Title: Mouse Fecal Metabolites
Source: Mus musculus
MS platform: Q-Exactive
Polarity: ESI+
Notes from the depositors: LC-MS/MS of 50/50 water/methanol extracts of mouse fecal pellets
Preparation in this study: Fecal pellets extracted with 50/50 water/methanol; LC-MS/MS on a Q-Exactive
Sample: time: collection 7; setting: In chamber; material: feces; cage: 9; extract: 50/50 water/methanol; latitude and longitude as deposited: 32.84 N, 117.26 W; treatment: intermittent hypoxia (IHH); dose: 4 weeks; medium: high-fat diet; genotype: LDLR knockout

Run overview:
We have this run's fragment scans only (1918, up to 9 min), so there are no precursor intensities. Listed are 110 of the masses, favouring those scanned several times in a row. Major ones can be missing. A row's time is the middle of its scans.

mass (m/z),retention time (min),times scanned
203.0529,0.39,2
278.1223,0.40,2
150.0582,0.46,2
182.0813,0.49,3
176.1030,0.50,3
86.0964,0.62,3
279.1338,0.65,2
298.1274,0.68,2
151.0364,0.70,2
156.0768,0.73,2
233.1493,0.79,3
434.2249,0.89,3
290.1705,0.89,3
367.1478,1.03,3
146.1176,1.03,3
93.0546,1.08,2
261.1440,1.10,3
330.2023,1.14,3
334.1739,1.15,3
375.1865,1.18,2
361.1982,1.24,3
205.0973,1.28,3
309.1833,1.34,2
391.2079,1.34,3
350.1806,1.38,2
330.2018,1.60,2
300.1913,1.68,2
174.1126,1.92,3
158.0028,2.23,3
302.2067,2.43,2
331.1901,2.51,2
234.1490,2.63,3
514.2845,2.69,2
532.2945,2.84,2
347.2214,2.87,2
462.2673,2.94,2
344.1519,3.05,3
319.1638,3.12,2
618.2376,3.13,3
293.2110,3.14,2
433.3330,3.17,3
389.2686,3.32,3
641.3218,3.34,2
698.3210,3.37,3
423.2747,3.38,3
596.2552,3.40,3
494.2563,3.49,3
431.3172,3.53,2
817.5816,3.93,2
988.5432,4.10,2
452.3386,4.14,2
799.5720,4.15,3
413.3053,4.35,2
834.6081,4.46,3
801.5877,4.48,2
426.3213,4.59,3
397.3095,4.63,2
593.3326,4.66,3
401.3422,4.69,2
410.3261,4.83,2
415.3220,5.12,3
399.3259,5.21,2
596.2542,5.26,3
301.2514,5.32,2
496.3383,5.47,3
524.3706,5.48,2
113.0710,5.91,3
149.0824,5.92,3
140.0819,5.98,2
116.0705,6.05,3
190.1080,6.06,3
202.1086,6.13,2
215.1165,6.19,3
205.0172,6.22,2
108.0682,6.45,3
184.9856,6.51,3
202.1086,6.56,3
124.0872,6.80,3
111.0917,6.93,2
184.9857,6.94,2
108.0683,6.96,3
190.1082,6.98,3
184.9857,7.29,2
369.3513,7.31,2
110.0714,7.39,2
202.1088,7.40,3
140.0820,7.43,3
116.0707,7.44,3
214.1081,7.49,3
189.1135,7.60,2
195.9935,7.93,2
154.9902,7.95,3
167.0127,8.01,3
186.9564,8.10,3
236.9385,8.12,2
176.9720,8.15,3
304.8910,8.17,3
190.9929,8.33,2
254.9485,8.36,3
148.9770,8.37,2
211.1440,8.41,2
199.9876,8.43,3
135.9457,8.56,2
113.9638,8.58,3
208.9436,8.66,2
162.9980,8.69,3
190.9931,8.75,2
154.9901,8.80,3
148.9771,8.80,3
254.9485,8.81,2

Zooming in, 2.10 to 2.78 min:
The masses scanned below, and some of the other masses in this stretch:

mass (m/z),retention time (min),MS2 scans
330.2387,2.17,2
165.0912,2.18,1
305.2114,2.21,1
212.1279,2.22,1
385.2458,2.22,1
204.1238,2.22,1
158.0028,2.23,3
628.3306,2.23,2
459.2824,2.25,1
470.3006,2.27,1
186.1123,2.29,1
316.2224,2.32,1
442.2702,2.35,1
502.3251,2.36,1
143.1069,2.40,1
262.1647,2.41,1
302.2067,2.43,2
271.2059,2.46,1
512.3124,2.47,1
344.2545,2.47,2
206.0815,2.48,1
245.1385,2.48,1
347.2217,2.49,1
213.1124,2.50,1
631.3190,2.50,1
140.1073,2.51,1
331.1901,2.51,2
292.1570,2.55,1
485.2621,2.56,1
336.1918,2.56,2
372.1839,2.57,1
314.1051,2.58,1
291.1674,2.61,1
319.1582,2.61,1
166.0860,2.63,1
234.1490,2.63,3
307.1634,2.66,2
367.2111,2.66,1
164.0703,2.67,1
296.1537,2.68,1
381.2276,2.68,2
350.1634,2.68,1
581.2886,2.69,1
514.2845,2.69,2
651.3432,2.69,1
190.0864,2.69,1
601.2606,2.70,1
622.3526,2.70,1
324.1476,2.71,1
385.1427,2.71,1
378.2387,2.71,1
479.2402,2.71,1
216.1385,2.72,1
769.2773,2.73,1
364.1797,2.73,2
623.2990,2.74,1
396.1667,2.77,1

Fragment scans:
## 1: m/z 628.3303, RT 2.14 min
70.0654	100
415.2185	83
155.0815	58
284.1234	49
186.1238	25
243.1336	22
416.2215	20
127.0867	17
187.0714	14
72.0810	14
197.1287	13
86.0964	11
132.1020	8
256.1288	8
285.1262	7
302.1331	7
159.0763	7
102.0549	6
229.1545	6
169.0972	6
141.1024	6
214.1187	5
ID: Ion C27H46N7O10+, likely [M+H]+ of C27H45N7O10; structure open. Likely class: Carboxylic acids and derivatives.
Assigned peaks: 70.0654: C4H8N+; 72.0810: C4H10N+; 86.0964: C5H12N+; 102.0549: C4H8NO2+; 127.0867: C6H11N2O+; 132.1020: C6H14NO2+; 141.1024: C7H13N2O+; 155.0815: C7H11N2O2+; 159.0763: C6H11N2O3+; 169.0972: C8H13N2O2+; 186.1238: C8H16N3O2+; 197.1287: C10H17N2O2+; 214.1187: C9H16N3O3+; 229.1545: C11H21N2O3+; 415.2185: C18H31N4O7+

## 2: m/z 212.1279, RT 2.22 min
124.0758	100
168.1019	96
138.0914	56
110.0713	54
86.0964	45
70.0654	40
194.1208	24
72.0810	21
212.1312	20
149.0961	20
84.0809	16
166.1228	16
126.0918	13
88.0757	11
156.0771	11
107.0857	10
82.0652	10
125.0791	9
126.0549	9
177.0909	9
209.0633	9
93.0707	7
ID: Ion C11H18NO3+, likely [M+H]+ of C11H17NO3; structure open.
Assigned peaks: 70.0654: C4H8N+; 72.0810: C4H10N+; 82.0652: C5H8N+; 84.0809: C5H10N+; 86.0964: C5H12N+; 88.0757: C4H10NO+; 93.0707: C7H9+; 107.0857: C8H11+; 124.0758: C7H10NO+ (loss of C4H8O2); 126.0549: C6H8NO2+ (loss of C5H10O); 126.0918: C7H12NO+ (loss of C4H6O2); 138.0914: C8H12NO+ (loss of C3H6O2); 149.0961: C10H13O+ (loss of CH5NO2); 166.1228: C10H16NO+ (loss of CH2O2); 168.1019: C9H14NO2+ (loss of C2H4O); 177.0909: C11H13O2+ (loss of H2O + NH3)

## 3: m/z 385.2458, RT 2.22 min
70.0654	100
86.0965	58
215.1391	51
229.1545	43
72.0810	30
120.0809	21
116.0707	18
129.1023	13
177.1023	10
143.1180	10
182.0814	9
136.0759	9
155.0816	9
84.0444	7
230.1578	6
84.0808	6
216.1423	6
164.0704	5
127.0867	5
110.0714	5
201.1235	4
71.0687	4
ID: Ion C18H33N4O5+, likely [M+H]+ of C18H32N4O5; structure open.
Assigned peaks: 70.0654: C4H8N+; 72.0810: C4H10N+; 84.0444: C4H6NO+; 84.0808: C5H10N+; 86.0965: C5H12N+; 110.0714: C5H8N3+; 116.0707: C5H10NO2+; 120.0809: C8H10N+; 127.0867: C6H11N2O+; 129.1023: C6H13N2O+; 136.0759: C8H10NO+; 143.1180: C7H15N2O+; 155.0816: C7H11N2O2+; 164.0704: C9H10NO2+; 177.1023: C10H13N2O+; 182.0814: C9H12NO3+; 201.1235: C9H17N2O3+; 215.1391: C10H19N2O3+; 229.1545: C11H21N2O3+

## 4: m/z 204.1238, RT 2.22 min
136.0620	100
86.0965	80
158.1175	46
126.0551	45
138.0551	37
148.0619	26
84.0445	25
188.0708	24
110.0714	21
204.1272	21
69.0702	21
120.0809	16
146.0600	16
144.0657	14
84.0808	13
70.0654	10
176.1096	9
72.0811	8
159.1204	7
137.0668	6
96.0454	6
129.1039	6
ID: Tentative composition C9H18NO4+. Likely class: Carboxylic acids and derivatives.
Assigned peaks: 69.0702: C5H9+; 70.0654: C4H8N+; 72.0811: C4H10N+; 84.0445: C4H6NO+; 84.0808: C5H10N+; 86.0965: C5H12N+; 96.0454: C5H6NO+; 120.0809: C8H10N+; 126.0551: C6H8NO2+; 138.0551: C7H8NO2+; 144.0657: C6H10NO3+ (loss of C3H8O); 158.1175: C8H16NO2+ (loss of CH2O2)

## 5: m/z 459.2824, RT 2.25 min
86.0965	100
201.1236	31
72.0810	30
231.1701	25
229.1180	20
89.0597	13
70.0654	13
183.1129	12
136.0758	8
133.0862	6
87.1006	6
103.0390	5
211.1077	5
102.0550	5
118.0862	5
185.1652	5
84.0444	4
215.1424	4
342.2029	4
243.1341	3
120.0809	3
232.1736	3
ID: Ion C21H39N4O7+, likely [M+H]+ of C21H38N4O7; structure open.
Assigned peaks: 70.0654: C4H8N+; 72.0810: C4H10N+; 84.0444: C4H6NO+; 86.0965: C5H12N+; 89.0597: C4H9O2+; 102.0550: C4H8NO2+; 103.0390: C4H7O3+; 118.0862: C5H12NO2+; 133.0862: C6H13O3+; 136.0758: C8H10NO+; 183.1129: C9H15N2O2+; 185.1652: C10H21N2O+; 201.1236: C9H17N2O3+; 211.1077: C10H15N2O3+; 229.1180: C10H17N2O4+; 231.1701: C11H23N2O3+
Possible structures for C21H38N4O7 [M+H]+ (probability): 0.16 CC(C)CC(NC(=O)C(NC(=O)C(N)CCC(=O)O)C(C)C)C(=O)NC(C(=O)O)C(C)C (in silico); 0.84 something else

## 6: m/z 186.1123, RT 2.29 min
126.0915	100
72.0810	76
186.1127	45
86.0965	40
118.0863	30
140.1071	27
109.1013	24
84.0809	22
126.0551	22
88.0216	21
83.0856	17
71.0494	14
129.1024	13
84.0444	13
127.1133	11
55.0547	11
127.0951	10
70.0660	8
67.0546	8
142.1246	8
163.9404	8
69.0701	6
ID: Ion C9H16NO3+, likely [M+H]+ of C9H15NO3; structure open.
Assigned peaks: 55.0547: C4H7+; 67.0546: C5H7+; 69.0701: C5H9+; 70.0660: C4H8N+; 71.0494: C4H7O+; 72.0810: C4H10N+; 83.0856: C6H11+; 84.0444: C4H6NO+; 84.0809: C5H10N+; 86.0965: C5H12N+; 109.1013: C8H13+ (loss of CH3NO3); 118.0863: C5H12NO2+ (loss of C4H4O); 126.0551: C6H8NO2+ (loss of C3H8O); 126.0915: C7H12NO+ (loss of C2H4O2); 140.1071: C8H14NO+ (loss of CH2O2); 186.1127: C9H16NO3+ (precursor)

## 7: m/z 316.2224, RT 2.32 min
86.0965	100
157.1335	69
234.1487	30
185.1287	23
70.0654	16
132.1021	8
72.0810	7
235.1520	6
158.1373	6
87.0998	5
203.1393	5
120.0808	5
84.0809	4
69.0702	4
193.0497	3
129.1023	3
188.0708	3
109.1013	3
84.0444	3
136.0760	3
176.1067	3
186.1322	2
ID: Ion C15H30N3O4+, likely [M+H]+ of C15H29N3O4; structure open.
Assigned peaks: 70.0654: C4H8N+; 72.0810: C4H10N+; 84.0809: C5H10N+; 86.0965: C5H12N+; 120.0808: C8H10N+; 132.1021: C6H14NO2+; 157.1335: C8H17N2O+; 185.1287: C9H17N2O2+; 203.1393: C9H19N2O3+; 234.1487: C14H20NO2+
Possible structures for C15H29N3O4 [M+H]+ (probability): 0.08 Ala-Ile-Ile, CCC(C)C(NC(=O)C(NC(=O)C(C)N)C(C)CC)C(=O)O; 0.06 Ala-Ile-Leu, CCC(C)C(NC(=O)C(C)N)C(=O)NC(CC(C)C)C(=O)O; 0.05 Ala-Leu-Ile, CCC(C)C(NC(=O)C(CC(C)C)NC(=O)C(C)N)C(=O)O; 0.03 Ala-Leu-Leu, CC(C)CC(NC(=O)C(CC(C)C)NC(=O)C(C)N)C(=O)O; 0.78 something else

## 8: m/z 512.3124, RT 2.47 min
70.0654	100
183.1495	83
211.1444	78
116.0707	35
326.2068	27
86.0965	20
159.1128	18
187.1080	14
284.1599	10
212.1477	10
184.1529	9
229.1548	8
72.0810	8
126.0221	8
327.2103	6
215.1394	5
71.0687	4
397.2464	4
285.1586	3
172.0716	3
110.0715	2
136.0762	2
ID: Ion C24H42N5O7+, likely [M+H]+ of C24H41N5O7; structure open. Likely class: Polypeptides.
Assigned peaks: 70.0654: C4H8N+; 72.0810: C4H10N+; 86.0965: C5H12N+; 116.0707: C5H10NO2+; 159.1128: C7H15N2O2+; 183.1495: C10H19N2O+; 187.1080: C8H15N2O3+; 211.1444: C11H19N2O2+; 215.1394: C10H19N2O3+; 229.1548: C11H21N2O3+; 284.1599: C13H22N3O4+; 326.2068: C16H28N3O4+
Possible structures for C24H41N5O7 [M+H]+ (probability): 0.07 CCC(C)C(NC(=O)C1CCCN1C(=O)C(NC(=O)C(N)CO)C(C)C)C(=O)N1CCCC1C(=O)O (in silico); 0.06 CC(C)CC(NC(=O)C1CCCN1C(=O)C(NC(=O)C(N)CO)C(C)C)C(=O)N1CCCC1C(=O)O (in silico); 0.87 something else

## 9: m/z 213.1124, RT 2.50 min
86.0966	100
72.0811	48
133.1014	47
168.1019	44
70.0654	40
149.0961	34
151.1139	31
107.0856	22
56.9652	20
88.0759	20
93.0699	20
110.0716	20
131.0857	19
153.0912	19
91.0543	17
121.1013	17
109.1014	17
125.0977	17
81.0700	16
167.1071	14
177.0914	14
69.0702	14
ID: Neutral losses: CH2O2 to 167.1071, C2H4O2 to 153.0912, CH2O2 + H2O to 149.0961, C5H8O4 to 81.0700. By mass alone: 133.1014 C10H13+, 121.1013 C9H13+, 109.1014 C8H13+, 107.0856 C8H11+, 93.0699 C7H9+, 91.0543 C7H7+, 88.0759 C4H10NO+, 81.0700 C6H9+, 72.0811 C4H10N+, 70.0654 C4H8N+, 69.0702 C5H9+. Possible markers: 91.0543 (benzyl or tropylium), 70.0654 (proline immonium).

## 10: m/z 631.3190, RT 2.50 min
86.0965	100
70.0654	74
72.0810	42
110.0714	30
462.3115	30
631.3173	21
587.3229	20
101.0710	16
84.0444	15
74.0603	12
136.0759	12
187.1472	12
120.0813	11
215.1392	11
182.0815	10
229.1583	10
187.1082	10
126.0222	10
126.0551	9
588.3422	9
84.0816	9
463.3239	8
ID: By mass alone: 120.0813 C8H10N+, 101.0710 C4H9N2O+, 86.0965 C5H12N+, 84.0816 C5H10N+, 84.0444 C4H6NO+, 74.0603 C3H8NO+, 72.0810 C4H10N+, 70.0654 C4H8N+. Possible markers: 86.0965 (leucine or isoleucine immonium), 70.0654 (proline immonium).

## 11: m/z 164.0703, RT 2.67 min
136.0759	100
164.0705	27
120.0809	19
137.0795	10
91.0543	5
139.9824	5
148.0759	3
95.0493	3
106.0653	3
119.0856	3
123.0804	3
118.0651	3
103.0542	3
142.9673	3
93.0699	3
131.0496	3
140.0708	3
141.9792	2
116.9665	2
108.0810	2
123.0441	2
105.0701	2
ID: Tentatively Tyrosine, NC(Cc1ccc(O)cc1)C(=O)O or a related isomer (C9H11NO3, [M+H-H2O]+).
Assigned peaks: 91.0543: C7H7+ (loss of C2H3NO2); 120.0809: C8H10N+ (loss of CO2); 136.0759: C8H10NO+ (loss of CO); 164.0705: C9H10NO2+ (precursor)

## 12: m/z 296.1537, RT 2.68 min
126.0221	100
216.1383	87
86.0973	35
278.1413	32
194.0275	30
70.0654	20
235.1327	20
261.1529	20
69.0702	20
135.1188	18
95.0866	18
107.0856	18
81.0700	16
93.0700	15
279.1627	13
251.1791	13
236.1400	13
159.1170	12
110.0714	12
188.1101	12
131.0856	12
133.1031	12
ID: Tentative composition C12H26NO5S+.
Assigned peaks: 69.0702: C5H9+; 70.0654: C4H8N+; 81.0700: C6H9+; 86.0973: C5H12N+; 93.0700: C7H9+; 95.0866: C7H11+; 107.0856: C8H11+; 126.0221: C2H8NO3S+; 131.0856: C10H11+; 159.1170: C12H15+; 188.1101: C9H18NOS+; 278.1413: C12H24NO4S+ (loss of H2O)
Possible structures for C12H25NO5S [M+H]+ (probability): 0.12 CCCCCCCC(O)CC(=O)NCCS(=O)(=O)O (in silico); 0.88 something else

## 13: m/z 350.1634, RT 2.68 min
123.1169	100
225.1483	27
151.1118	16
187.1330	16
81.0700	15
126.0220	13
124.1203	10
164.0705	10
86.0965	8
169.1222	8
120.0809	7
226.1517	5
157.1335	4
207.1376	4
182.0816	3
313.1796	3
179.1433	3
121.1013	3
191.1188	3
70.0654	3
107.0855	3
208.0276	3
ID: By mass alone: 123.1169 C9H15+, 120.0809 C8H10N+, 86.0965 C5H12N+, 81.0700 C6H9+. Formula candidates: C18H25ClN3O2+ 0.25; C17H25N3O3P+ 0.15.

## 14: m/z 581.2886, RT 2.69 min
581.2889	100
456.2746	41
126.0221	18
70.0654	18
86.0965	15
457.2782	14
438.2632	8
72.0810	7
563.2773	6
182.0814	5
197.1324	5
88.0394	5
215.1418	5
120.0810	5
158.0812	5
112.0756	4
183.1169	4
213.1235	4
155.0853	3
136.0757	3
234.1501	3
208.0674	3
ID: Neutral losses: H2O to 563.2773. By mass alone: 155.0853 C12H11+, 120.0810 C8H10N+, 88.0394 C3H6NO2+, 86.0965 C5H12N+, 72.0810 C4H10N+, 70.0654 C4H8N+. Possible markers: 86.0965 (leucine or isoleucine immonium), 70.0654 (proline immonium).

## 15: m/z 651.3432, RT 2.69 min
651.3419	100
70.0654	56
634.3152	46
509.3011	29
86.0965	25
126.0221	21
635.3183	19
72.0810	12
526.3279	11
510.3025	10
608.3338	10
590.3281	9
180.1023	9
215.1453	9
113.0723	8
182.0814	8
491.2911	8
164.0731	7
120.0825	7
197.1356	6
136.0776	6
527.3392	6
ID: Neutral losses: NH3 to 634.3152. By mass alone: 86.0965 C5H12N+, 72.0810 C4H10N+, 70.0654 C4H8N+. Possible markers: 86.0965 (leucine or isoleucine immonium), 70.0654 (proline immonium).

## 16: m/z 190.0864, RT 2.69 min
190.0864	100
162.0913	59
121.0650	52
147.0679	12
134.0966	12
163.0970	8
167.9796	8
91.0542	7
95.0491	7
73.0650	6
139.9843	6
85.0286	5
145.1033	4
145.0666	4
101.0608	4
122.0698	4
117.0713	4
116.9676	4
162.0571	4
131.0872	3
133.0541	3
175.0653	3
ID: Ion formula C11H12NO2+; adduct and structure open.
Assigned peaks: 85.0286: C4H5O2+; 91.0542: C7H7+ (loss of C4H5NO2); 95.0491: C6H7O+ (loss of C5H5NO); 101.0608: C5H9O2+ (loss of C6H3N); 121.0650: C8H9O+ (loss of C3H3NO); 134.0966: C9H12N+ (loss of C2O2); 162.0913: C10H12NO+ (loss of CO); 190.0864: C11H12NO2+ (precursor)

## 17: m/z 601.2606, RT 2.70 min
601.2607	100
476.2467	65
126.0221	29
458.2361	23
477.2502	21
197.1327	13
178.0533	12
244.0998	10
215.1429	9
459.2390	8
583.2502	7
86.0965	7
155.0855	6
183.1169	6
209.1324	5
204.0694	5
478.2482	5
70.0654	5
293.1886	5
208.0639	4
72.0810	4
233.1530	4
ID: Neutral losses: H2O to 583.2502. By mass alone: 155.0855 C12H11+, 86.0965 C5H12N+, 72.0810 C4H10N+, 70.0654 C4H8N+.

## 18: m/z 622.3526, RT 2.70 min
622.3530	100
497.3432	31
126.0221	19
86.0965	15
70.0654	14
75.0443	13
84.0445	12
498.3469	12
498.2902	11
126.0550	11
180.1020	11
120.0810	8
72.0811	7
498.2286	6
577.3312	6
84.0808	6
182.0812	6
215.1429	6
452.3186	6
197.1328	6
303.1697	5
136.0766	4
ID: Neutral losses: CH3NO to 577.3312. By mass alone: 136.0766 C8H10NO+, 120.0810 C8H10N+, 86.0965 C5H12N+, 84.0808 C5H10N+, 84.0445 C4H6NO+, 75.0443 C3H7O2+, 72.0811 C4H10N+, 70.0654 C4H8N+. Possible markers: 120.0810 (phenylalanine immonium), 86.0965 (leucine or isoleucine immonium), 84.0808 (lysine or pipecolate immonium).

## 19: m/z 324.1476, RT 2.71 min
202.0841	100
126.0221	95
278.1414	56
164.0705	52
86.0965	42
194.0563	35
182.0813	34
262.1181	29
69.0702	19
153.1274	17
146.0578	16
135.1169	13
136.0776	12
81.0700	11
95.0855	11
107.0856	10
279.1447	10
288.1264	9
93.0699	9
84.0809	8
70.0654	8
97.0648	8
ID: Ion C13H26NO6S+, likely [M+H]+ of C13H25NO6S; structure open.
Assigned peaks: 69.0702: C5H9+; 70.0654: C4H8N+; 81.0700: C6H9+; 84.0809: C5H10N+; 86.0965: C5H12N+; 93.0699: C7H9+; 95.0855: C7H11+; 97.0648: C6H9O+; 107.0856: C8H11+; 126.0221: C2H8NO3S+; 135.1169: C10H15+; 153.1274: C10H17O+; 164.0705: C9H10NO2+; 278.1414: C12H24NO4S+ (loss of CH2O2); 288.1264: C13H22NO4S+ (loss of 2 H2O)
Possible structures for C13H25NO6S [M+H]+ (probability): 0.14 O=C(O)CCCCCCCCCC(=O)NCCS(=O)(=O)O (in silico); 0.86 something else

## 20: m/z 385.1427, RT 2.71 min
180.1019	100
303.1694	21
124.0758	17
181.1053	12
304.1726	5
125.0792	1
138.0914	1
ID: Formula candidates: C17H25N2O6S+ 0.23.

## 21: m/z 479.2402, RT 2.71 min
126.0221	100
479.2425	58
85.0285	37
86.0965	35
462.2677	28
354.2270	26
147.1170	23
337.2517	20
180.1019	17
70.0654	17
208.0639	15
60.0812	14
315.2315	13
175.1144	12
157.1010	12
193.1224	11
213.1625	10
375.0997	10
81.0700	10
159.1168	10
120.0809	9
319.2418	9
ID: By mass alone: 159.1168 C12H15+, 157.1010 C12H13+, 147.1170 C11H15+, 120.0809 C8H10N+, 86.0965 C5H12N+, 85.0285 C4H5O2+, 81.0700 C6H9+, 70.0654 C4H8N+, 60.0812 C3H10N+. Possible markers: 86.0965 (leucine or isoleucine immonium), 85.0285 (the acylcarnitine marker), 70.0654 (proline immonium).

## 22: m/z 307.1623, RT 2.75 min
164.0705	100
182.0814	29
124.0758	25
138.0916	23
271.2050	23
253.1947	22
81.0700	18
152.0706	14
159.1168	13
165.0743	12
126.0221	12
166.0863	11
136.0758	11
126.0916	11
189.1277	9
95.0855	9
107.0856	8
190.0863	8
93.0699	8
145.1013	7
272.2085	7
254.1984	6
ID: By mass alone: 107.0856 C8H11+, 95.0855 C7H11+, 93.0699 C7H9+, 81.0700 C6H9+.

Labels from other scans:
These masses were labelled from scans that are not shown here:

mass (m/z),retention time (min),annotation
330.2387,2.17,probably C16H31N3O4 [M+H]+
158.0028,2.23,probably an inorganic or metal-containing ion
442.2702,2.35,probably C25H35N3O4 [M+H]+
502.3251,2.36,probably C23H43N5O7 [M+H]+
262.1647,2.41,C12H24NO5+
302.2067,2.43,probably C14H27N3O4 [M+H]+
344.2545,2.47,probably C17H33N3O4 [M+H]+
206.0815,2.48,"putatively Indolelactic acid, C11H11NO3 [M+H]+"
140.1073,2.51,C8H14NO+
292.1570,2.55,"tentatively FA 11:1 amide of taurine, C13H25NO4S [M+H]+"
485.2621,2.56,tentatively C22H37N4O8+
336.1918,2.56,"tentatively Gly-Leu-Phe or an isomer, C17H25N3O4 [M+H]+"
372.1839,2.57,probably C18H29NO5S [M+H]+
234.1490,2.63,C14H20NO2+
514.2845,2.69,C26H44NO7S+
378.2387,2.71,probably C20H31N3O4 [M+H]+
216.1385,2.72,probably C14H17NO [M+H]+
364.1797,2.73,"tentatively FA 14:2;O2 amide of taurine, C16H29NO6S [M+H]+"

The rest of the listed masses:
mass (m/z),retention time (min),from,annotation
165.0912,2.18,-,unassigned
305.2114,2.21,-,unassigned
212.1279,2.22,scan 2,probably C11H17NO3 [M+H]+
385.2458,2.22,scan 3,probably C18H32N4O5 [M+H]+
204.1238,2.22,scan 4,tentatively C9H18NO4+
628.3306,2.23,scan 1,probably C27H45N7O10 [M+H]+
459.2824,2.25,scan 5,probably C21H38N4O7 [M+H]+
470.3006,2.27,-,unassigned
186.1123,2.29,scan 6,probably C9H15NO3 [M+H]+
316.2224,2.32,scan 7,probably C15H29N3O4 [M+H]+
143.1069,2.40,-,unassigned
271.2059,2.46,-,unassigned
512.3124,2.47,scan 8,probably C24H41N5O7 [M+H]+
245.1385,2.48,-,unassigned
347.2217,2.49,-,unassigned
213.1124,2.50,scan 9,unassigned
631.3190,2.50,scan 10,unassigned
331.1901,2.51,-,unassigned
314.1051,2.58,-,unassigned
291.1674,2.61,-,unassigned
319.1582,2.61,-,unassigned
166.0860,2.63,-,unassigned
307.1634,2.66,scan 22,unassigned
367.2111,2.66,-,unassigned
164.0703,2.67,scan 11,"tentatively Tyrosine or an isomer, C9H11NO3 [M+H-H2O]+"
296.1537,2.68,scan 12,tentatively C12H26NO5S+
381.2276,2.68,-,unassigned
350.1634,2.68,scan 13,unassigned
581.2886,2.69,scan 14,unassigned
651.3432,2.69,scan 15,unassigned
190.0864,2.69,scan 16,C11H12NO2+
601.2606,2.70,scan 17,unassigned
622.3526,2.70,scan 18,unassigned
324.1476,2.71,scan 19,probably C13H25NO6S [M+H]+
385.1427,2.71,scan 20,unassigned
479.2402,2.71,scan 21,unassigned
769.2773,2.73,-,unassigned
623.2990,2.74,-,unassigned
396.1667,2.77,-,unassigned